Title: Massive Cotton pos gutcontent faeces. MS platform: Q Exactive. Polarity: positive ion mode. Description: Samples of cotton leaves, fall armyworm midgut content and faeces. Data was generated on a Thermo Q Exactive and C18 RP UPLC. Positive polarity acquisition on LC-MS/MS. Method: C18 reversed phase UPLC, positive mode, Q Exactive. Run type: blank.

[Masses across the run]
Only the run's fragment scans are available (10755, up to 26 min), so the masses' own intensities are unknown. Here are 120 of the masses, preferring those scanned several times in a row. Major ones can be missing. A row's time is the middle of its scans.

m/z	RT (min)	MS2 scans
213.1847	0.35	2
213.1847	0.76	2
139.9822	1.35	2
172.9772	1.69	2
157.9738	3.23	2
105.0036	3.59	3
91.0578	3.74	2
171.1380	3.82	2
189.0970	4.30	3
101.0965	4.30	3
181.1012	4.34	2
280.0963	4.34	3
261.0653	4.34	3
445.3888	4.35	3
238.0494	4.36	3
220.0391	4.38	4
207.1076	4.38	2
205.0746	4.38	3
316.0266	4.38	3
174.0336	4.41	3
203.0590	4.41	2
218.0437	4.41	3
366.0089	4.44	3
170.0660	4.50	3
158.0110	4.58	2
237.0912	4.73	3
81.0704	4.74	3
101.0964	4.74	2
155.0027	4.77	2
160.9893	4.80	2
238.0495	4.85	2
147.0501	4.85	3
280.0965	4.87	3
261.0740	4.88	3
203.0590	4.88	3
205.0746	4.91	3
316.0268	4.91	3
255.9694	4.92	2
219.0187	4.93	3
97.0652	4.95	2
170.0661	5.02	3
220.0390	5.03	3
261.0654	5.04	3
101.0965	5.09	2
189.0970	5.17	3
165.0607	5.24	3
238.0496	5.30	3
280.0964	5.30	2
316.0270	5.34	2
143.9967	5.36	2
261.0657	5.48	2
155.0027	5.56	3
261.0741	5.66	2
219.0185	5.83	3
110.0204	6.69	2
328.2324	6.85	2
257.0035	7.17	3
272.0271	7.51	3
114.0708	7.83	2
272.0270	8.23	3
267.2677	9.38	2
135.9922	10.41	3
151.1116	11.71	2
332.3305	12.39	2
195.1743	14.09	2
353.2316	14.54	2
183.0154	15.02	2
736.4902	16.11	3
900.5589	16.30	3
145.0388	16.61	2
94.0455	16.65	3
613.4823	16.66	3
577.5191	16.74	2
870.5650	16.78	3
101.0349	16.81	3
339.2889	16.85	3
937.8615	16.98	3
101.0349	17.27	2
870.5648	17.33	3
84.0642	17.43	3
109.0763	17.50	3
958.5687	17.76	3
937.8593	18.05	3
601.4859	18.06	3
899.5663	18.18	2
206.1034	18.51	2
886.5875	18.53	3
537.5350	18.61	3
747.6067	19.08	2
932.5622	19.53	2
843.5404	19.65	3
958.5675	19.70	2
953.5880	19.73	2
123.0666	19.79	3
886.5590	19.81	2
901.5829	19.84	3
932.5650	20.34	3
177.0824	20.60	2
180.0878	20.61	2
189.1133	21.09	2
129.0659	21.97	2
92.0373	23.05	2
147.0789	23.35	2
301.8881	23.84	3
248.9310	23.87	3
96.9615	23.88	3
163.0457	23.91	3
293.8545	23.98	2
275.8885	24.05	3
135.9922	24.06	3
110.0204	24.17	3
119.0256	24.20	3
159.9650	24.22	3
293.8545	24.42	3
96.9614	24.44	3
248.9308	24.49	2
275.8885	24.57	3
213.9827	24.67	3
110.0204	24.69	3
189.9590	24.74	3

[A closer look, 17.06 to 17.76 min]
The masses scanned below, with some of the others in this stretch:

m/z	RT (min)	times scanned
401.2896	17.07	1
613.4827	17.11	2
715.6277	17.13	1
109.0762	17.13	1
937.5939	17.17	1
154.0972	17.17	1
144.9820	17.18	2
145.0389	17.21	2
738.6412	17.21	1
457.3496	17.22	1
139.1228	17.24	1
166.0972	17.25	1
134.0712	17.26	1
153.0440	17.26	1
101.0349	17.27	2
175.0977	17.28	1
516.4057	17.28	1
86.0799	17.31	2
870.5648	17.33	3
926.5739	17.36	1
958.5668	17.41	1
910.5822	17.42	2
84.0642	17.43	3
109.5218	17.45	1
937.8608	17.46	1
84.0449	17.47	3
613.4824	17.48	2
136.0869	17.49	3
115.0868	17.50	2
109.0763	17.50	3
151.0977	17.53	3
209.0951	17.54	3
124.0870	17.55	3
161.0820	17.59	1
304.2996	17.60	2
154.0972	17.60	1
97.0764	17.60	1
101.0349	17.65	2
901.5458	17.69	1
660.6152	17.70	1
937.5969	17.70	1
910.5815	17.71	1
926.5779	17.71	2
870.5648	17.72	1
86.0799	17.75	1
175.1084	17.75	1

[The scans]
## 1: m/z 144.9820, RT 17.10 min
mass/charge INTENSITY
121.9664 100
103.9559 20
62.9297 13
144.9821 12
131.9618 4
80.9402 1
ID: Reads as inorganic or metal-containing ion.

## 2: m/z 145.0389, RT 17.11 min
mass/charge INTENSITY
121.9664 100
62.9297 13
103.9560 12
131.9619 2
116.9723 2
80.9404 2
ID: Reads as inorganic or metal-containing ion.

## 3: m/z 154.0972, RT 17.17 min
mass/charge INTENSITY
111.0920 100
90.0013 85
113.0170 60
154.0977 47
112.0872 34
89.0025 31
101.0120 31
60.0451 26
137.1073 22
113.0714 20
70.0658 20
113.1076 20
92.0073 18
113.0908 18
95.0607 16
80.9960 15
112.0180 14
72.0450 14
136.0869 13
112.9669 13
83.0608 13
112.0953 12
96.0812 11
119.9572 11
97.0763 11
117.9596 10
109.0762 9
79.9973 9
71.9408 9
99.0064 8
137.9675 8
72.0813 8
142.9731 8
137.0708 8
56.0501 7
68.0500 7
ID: Ion C7H12N3O+, likely [M+H]+ of C7H11N3O; structure open.

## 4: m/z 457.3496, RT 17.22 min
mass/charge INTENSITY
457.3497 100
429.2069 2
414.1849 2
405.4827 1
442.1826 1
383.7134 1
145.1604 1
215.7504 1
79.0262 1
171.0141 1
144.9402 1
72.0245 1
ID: Best ion formula, uncertain: C24H50NaO6+. Another ion of the same compound would help confirm this.

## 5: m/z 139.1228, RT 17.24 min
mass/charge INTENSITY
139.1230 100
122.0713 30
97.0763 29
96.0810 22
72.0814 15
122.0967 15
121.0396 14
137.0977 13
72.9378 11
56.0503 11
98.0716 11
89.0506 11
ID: Ion C8H15N2+, likely [M+H]+ of C8H14N2; structure open.
Assigned peaks: m/z 56.0503 C3H6N+ (C5H9N lost); m/z 72.0814 C4H10N+ (C4H5N lost); m/z 96.0810 C6H10N+ (C2H5N lost); m/z 97.0763 C5H9N2+ (C3H6 lost); m/z 122.0967 C8H12N+ (NH3 lost); m/z 139.1230 precursor
Chance of each structure for C8H14N2 [M+H]+: 0.08 4-methyl-2,3,4,6,7,8-hexahydropyrrolo[1,2-a]pyrimidine, CC1CCN=C2CCCN21; 0.04 2,2,5,6-tetramethyl-2,3-dihydropyrazine, CC1=NCC(C)(C)N=C1C; 0.04 2-(ethenyliminomethyl)-3-methylbut-1-en-1-amine, C=CN=CC(=CN)C(C)C; 0.84 other

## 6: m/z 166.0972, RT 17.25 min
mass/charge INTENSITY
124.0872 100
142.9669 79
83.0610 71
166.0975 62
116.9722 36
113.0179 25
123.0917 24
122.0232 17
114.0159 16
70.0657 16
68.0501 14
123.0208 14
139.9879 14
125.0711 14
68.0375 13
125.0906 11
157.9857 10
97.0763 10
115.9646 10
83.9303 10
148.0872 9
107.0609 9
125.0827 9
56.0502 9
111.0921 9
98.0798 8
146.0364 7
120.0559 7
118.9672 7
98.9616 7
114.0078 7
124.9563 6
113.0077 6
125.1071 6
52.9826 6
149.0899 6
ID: Neutral losses: C2H2O to 124.0872, HNCO to 123.0917. Fragments with one fitting formula: 148.0872 C8H10N3+, 125.0827 C5H9N4+, 125.0711 C6H9N2O+, 124.0872 C6H10N3+, 123.0917 C7H11N2+, 120.0559 C6H6N3+, 111.0921 C6H11N2+, 107.0609 C6H7N2+, 97.0763 C5H9N2+, 83.0610 C4H7N2+, 70.0657 C4H8N+, 68.0501 C4H6N+, 56.0502 C3H6N+. Often a marker: 70.0657 (proline immonium); isomers are possible.

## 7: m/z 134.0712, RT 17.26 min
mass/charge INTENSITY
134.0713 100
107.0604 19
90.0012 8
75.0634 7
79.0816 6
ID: Ion C7H8N3+, likely [M+H]+ of C7H7N3; structure open.

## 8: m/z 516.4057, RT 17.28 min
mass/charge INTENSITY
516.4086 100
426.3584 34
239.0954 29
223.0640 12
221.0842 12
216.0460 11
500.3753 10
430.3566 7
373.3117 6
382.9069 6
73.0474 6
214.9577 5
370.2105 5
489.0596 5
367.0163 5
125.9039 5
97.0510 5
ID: Fragments with one fitting formula: 97.0510 C3H5N4+. Tentative formulas, best first: C32H54NO4+, score 0.38.

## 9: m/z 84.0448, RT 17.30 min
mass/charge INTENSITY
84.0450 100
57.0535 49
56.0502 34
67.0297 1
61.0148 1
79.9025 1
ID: Neutral losses: CO to 56.0502. Fragments with one fitting formula: 56.0502 C3H6N+.

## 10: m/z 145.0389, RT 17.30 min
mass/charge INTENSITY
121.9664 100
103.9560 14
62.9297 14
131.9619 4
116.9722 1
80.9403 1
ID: Reads as inorganic or metal-containing ion.

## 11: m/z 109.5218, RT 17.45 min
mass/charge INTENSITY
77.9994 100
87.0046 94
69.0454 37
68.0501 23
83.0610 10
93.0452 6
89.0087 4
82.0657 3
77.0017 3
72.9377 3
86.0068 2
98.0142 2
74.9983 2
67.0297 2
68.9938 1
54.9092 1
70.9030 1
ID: Unknown.

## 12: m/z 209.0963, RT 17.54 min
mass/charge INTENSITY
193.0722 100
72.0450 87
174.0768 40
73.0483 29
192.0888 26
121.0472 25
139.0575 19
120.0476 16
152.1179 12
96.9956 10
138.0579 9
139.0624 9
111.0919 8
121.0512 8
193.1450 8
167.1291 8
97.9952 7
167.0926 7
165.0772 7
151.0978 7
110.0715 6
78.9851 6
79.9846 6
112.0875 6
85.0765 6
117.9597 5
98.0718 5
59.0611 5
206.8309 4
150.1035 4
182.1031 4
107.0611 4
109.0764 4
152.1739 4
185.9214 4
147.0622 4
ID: Fragments with one fitting formula: 85.0765 C4H9N2+, 72.0450 C3H6NO+.

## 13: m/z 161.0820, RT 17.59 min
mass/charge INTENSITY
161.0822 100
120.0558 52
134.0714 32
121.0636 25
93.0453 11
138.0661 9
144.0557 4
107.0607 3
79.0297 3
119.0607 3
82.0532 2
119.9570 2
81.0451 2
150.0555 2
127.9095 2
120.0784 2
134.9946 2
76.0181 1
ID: Composition C8H9N4+; not identified further.
Assigned peaks: m/z 79.0297 C4H3N2+ (C4H6N2 lost); m/z 93.0453 C5H5N2+ (C3H4N2 lost); m/z 107.0607 C6H7N2+ (C2H2N2 lost); m/z 119.0607 C7H7N2+ (CH2N2 lost); m/z 120.0558 C6H6N3+ (C2H3N lost); m/z 121.0636 C6H7N3+•; m/z 134.0714 C7H8N3+ (HCN lost); m/z 144.0557 C8H6N3+ (NH3 lost); m/z 161.0822 precursor

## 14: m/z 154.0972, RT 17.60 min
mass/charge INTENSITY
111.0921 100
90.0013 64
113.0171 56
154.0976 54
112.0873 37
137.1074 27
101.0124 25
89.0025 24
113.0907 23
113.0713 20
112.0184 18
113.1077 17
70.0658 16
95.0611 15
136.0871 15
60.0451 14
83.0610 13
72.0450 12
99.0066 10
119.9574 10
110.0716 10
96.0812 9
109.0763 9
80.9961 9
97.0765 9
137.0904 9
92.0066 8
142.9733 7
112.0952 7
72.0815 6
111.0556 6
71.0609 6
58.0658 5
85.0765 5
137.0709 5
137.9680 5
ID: Ion C7H12N3O+, likely [M+H]+ of C7H11N3O; structure open.

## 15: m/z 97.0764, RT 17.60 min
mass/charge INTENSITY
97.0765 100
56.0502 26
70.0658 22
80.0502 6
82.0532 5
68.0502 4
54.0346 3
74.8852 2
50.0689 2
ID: Composition C5H9N2+; not identified further.
Assigned peaks: m/z 54.0346 C3H4N+ (C2H5N lost); m/z 56.0502 C3H6N+ (C2H3N lost); m/z 68.0502 C4H6N+ (CH3N lost); m/z 70.0658 C4H8N+ (HCN lost); m/z 80.0502 C5H6N+ (NH3 lost); m/z 97.0765 precursor

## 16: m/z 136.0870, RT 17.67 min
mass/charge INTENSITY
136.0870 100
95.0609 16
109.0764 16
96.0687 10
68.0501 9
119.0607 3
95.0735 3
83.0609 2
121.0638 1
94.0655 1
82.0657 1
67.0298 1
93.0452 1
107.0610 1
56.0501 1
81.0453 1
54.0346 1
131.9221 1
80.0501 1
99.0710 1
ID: Composition C7H10N3+; not identified further.
Assigned peaks: m/z 54.0346 C3H4N+ (C4H6N2 lost); m/z 56.0501 C3H6N+ (C4H4N2 lost); m/z 67.0298 C3H3N2+ (C4H7N lost); m/z 68.0501 C4H6N+ (C3H4N2 lost); m/z 80.0501 C5H6N+ (C2H4N2 lost); m/z 81.0453 C4H5N2+ (C3H5N lost); m/z 82.0657 C5H8N+ (C2H2N2 lost); m/z 83.0609 C4H7N2+ (C3H3N lost); m/z 93.0452 C5H5N2+ (C2H5N lost); m/z 94.0655 C6H8N+ (CH2N2 lost); m/z 95.0609 C5H7N2+ (C2H3N lost); m/z 107.0610 C6H7N2+ (CH3N lost); m/z 109.0764 C6H9N2+ (HCN lost); m/z 119.0607 C7H7N2+ (NH3 lost); m/z 136.0870 precursor

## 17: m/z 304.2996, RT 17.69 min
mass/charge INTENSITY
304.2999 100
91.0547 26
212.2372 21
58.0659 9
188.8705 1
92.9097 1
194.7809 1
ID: Benzododecinium, CCCCCCCCCCCC[N+](C)(C)Cc1ccccc1 or a close isomer (C21H38N, [M]+).
Assigned peaks: m/z 58.0659 C3H8N+; m/z 91.0547 C7H7+; m/z 212.2372 C14H30N+ (C7H8 lost); m/z 304.2999 precursor

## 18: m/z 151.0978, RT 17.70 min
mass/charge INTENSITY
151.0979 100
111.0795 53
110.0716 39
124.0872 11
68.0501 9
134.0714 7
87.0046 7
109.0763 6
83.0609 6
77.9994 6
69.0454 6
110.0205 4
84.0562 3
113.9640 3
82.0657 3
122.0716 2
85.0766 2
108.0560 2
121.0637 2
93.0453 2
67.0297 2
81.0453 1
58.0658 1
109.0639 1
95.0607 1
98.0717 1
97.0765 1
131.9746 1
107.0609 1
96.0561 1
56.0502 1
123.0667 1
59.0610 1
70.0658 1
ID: Composition C7H11N4+; not identified further.
Assigned peaks: m/z 68.0501 C4H6N+ (C3H5N3 lost); m/z 69.0454 C3H5N2+ (C4H6N2 lost); m/z 82.0657 C5H8N+ (C2H3N3 lost); m/z 83.0609 C4H7N2+ (C3H4N2 lost); m/z 84.0562 C3H6N3+ (C4H5N lost); m/z 85.0766 C4H9N2+ (C3H2N2 lost); m/z 108.0560 C5H6N3+ (C2H5N lost); m/z 109.0763 C6H9N2+ (CH2N2 lost); m/z 110.0716 C5H8N3+ (C2H3N lost); m/z 122.0716 C6H8N3+ (CH3N lost); m/z 124.0872 C6H10N3+ (HCN lost); m/z 134.0714 C7H8N3+ (NH3 lost); m/z 151.0979 precursor

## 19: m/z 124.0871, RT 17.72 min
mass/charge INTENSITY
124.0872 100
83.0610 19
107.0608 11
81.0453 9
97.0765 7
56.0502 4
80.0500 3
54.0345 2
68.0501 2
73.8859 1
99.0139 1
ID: Composition C6H10N3+; not identified further.
Assigned peaks: m/z 54.0345 C3H4N+ (C3H6N2 lost); m/z 56.0502 C3H6N+ (C3H4N2 lost); m/z 68.0501 C4H6N+ (C2H4N2 lost); m/z 80.0500 C5H6N+ (CH4N2 lost); m/z 81.0453 C4H5N2+ (C2H5N lost); m/z 83.0610 C4H7N2+ (C2H3N lost); m/z 97.0765 C5H9N2+ (HCN lost); m/z 107.0608 C6H7N2+ (NH3 lost); m/z 124.0872 precursor

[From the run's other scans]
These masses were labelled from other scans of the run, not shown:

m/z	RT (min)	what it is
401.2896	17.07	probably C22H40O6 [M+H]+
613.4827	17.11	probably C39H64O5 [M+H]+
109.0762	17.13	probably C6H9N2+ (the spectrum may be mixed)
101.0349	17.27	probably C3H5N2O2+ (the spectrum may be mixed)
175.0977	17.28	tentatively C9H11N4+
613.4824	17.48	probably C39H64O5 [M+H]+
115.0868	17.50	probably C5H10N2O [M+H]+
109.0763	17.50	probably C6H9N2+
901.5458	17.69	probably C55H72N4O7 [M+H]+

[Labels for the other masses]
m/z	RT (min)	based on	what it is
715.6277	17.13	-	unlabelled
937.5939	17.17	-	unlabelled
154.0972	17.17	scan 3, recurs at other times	probably C7H11N3O [M+H]+ (perhaps background, or a peak's tail)
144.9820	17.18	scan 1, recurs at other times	probably an inorganic or metal-containing ion (perhaps background, or a peak's tail)
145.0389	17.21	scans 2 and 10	probably an inorganic or metal-containing ion
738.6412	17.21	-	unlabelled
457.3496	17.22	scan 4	tentatively C24H50NaO6+
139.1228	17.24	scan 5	probably C8H14N2 [M+H]+
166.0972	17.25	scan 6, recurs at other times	unlabelled (perhaps background, or a peak's tail)
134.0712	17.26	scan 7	probably C7H7N3 [M+H]+
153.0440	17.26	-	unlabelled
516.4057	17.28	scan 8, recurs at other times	unlabelled (perhaps background, or a peak's tail)
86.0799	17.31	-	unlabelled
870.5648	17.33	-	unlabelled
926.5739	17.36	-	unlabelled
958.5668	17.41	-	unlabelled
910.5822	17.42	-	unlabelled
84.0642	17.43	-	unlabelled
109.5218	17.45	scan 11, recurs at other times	unlabelled (perhaps background, or a peak's tail)
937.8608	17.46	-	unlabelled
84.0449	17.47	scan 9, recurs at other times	unlabelled (perhaps background, or a peak's tail)
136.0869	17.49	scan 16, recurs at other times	C7H10N3+ (perhaps background, or a peak's tail)
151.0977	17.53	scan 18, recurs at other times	C7H11N4+ (perhaps background, or a peak's tail)
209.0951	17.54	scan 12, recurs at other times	unlabelled (perhaps background, or a peak's tail)
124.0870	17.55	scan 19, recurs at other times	C6H10N3+ (perhaps background, or a peak's tail)
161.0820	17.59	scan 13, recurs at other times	C8H9N4+ (perhaps background, or a peak's tail)
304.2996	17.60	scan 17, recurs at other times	Benzododecinium or an isomer, C21H38N [M]+, usually a lab contaminant (perhaps background, or a peak's tail)
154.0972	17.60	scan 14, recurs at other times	probably C7H11N3O [M+H]+ (perhaps background, or a peak's tail)
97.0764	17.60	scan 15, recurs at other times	C5H9N2+ (perhaps background, or a peak's tail)
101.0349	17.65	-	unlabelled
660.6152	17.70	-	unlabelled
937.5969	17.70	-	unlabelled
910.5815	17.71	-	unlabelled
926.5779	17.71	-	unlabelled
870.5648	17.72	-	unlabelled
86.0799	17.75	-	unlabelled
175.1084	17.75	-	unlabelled